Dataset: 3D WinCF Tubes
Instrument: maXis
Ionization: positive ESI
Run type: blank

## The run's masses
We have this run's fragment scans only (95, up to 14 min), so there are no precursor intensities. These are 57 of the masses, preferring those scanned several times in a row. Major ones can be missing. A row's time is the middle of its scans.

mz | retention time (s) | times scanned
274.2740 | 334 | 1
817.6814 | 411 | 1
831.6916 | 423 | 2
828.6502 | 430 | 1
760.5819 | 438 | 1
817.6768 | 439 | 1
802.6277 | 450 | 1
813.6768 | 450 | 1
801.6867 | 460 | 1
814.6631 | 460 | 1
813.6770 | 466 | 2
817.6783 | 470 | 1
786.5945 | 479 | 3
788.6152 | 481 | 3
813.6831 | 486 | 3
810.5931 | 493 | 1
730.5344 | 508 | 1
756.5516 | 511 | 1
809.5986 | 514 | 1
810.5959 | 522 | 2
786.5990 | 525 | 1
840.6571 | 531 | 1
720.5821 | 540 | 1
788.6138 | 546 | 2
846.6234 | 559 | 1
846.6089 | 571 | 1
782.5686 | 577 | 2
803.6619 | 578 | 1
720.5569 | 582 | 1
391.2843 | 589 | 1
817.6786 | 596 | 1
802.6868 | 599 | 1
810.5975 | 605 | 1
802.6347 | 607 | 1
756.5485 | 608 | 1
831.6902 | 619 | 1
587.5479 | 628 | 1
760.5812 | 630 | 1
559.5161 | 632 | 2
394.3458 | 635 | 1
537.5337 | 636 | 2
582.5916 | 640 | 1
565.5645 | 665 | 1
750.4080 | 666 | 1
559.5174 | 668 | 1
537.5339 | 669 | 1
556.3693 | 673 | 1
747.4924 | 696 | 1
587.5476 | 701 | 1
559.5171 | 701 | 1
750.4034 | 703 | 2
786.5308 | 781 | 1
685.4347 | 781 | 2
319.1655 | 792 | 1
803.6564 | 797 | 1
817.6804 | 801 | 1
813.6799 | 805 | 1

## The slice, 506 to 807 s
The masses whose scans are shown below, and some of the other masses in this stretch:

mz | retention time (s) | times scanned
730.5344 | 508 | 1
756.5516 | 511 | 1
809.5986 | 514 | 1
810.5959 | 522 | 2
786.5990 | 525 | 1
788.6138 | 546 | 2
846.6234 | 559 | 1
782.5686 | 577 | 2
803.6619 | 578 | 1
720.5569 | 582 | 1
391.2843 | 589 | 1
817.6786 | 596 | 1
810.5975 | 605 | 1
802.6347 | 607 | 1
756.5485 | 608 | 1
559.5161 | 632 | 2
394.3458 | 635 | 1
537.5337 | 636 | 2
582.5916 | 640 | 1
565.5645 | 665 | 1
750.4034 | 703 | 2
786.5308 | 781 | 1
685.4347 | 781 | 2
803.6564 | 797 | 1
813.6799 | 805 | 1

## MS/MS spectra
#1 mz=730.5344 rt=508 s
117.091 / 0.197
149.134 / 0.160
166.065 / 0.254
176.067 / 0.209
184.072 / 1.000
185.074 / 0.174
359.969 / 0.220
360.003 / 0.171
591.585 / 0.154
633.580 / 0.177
Tentative composition C40H77NO8P+.

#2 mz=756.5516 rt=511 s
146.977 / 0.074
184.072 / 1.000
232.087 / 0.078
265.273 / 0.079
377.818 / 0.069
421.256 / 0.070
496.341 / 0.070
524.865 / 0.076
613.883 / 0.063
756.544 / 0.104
C42H79NO8P+; most likely C42H78NO8P as [M+H]+. No structure assigned.
Fragment ions: 756.544 precursor | 496.341 C24H51NO7P+

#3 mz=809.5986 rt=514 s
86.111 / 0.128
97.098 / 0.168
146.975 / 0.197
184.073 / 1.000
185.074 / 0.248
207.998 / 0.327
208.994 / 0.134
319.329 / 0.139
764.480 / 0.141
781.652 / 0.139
A weak lead: PS 36:0, C42H82NO10P, [M+NH4]+.
Fragment ions: 208.994 C4H6N2O6P+

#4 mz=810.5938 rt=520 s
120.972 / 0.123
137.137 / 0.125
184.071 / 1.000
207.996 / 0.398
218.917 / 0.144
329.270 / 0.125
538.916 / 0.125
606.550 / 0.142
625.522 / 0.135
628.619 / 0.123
C46H85NO8P+; most likely C46H84NO8P as [M+H]+. No structure assigned. A better scan would help confirm this.
Fragment ions: 625.522 C41H69O4+

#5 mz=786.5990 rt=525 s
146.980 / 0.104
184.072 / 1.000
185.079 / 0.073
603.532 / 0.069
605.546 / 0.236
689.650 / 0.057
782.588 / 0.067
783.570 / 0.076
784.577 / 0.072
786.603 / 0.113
Tentative composition C44H85NO8P+.
Fragment ions: 786.603 precursor | 605.546 C39H73O4+ | 603.532 C39H71O4+ | 185.079 C9H13O4+

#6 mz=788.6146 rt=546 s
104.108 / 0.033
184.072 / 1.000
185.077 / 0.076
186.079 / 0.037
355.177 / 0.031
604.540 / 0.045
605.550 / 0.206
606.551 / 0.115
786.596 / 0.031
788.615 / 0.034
Fragments are those of a phosphatidylcholine. Mass fits PC 36:1, C44H86NO8P, as [M+H]+.
Fragment ions: 788.615 precursor | 606.551 C35H77NO4P+ | 605.550 C39H73O4+

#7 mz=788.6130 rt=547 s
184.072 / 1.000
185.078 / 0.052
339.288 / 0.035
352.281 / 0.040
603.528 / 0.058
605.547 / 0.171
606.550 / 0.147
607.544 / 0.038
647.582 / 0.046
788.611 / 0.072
Fragments are those of a phosphatidylcholine. Mass fits PC 36:1, C44H86NO8P, as [M+H]+. Sum composition; the individual chains are not resolved.
Fragment ions: 788.611 precursor | 605.547 C39H73O4+ | 603.528 C39H71O4+

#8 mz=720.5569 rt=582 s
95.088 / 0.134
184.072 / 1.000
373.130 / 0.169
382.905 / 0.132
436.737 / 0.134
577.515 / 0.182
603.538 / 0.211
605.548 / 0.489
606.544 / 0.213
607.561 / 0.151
Fragments are those of a phosphatidylcholine. Mass fits PC 31:0, C39H78NO8P, as [M+H]+. Sum composition; the individual chains are not resolved.
Fragment ions: 606.544 C38H72NO4+ | 577.515 C37H69O4+

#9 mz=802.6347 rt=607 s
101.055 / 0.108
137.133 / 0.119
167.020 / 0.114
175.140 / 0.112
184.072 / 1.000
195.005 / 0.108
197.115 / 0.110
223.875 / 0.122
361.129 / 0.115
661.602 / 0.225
Fragments are those of a phosphatidylcholine. Mass fits PC 37:1, C45H88NO8P, as [M+H]+. Only the total of carbons and double bonds is known.
Fragment ions: 195.005 C5H8O6P+ | 137.133 C10H17+

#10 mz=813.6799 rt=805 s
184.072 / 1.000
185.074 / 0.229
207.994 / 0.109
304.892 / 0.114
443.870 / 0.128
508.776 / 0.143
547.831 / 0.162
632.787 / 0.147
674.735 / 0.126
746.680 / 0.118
SM 42:2;O2, C47H93N2O6P, [M+H]+; sphingomyelin by its class-specific fragments.
Fragment ions: 746.680 C44H93NO5P+

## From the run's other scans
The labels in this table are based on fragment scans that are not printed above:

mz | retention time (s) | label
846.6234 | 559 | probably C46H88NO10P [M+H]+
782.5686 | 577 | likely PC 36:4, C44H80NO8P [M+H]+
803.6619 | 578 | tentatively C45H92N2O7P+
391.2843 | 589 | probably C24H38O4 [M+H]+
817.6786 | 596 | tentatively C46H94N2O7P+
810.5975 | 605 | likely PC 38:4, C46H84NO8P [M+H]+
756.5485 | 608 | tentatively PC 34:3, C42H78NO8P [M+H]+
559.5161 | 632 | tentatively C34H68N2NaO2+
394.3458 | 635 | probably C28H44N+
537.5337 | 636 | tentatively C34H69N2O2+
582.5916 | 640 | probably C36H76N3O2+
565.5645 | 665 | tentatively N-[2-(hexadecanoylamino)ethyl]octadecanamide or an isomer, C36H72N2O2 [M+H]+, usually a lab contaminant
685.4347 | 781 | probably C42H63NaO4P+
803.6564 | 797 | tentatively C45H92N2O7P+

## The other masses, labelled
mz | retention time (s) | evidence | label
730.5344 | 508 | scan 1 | tentatively C40H77NO8P+
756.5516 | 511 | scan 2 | probably C42H78NO8P [M+H]+
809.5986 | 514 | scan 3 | tentatively PS 36:0, C42H82NO10P [M+NH4]+
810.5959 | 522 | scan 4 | probably C46H84NO8P [M+H]+
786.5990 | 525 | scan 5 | tentatively C44H85NO8P+
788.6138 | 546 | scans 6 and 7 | PC 36:1, C44H86NO8P [M+H]+
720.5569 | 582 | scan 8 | PC 31:0, C39H78NO8P [M+H]+
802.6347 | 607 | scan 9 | PC 37:1, C45H88NO8P [M+H]+
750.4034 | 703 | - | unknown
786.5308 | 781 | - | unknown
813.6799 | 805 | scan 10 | SM 42:2;O2, C47H93N2O6P [M+H]+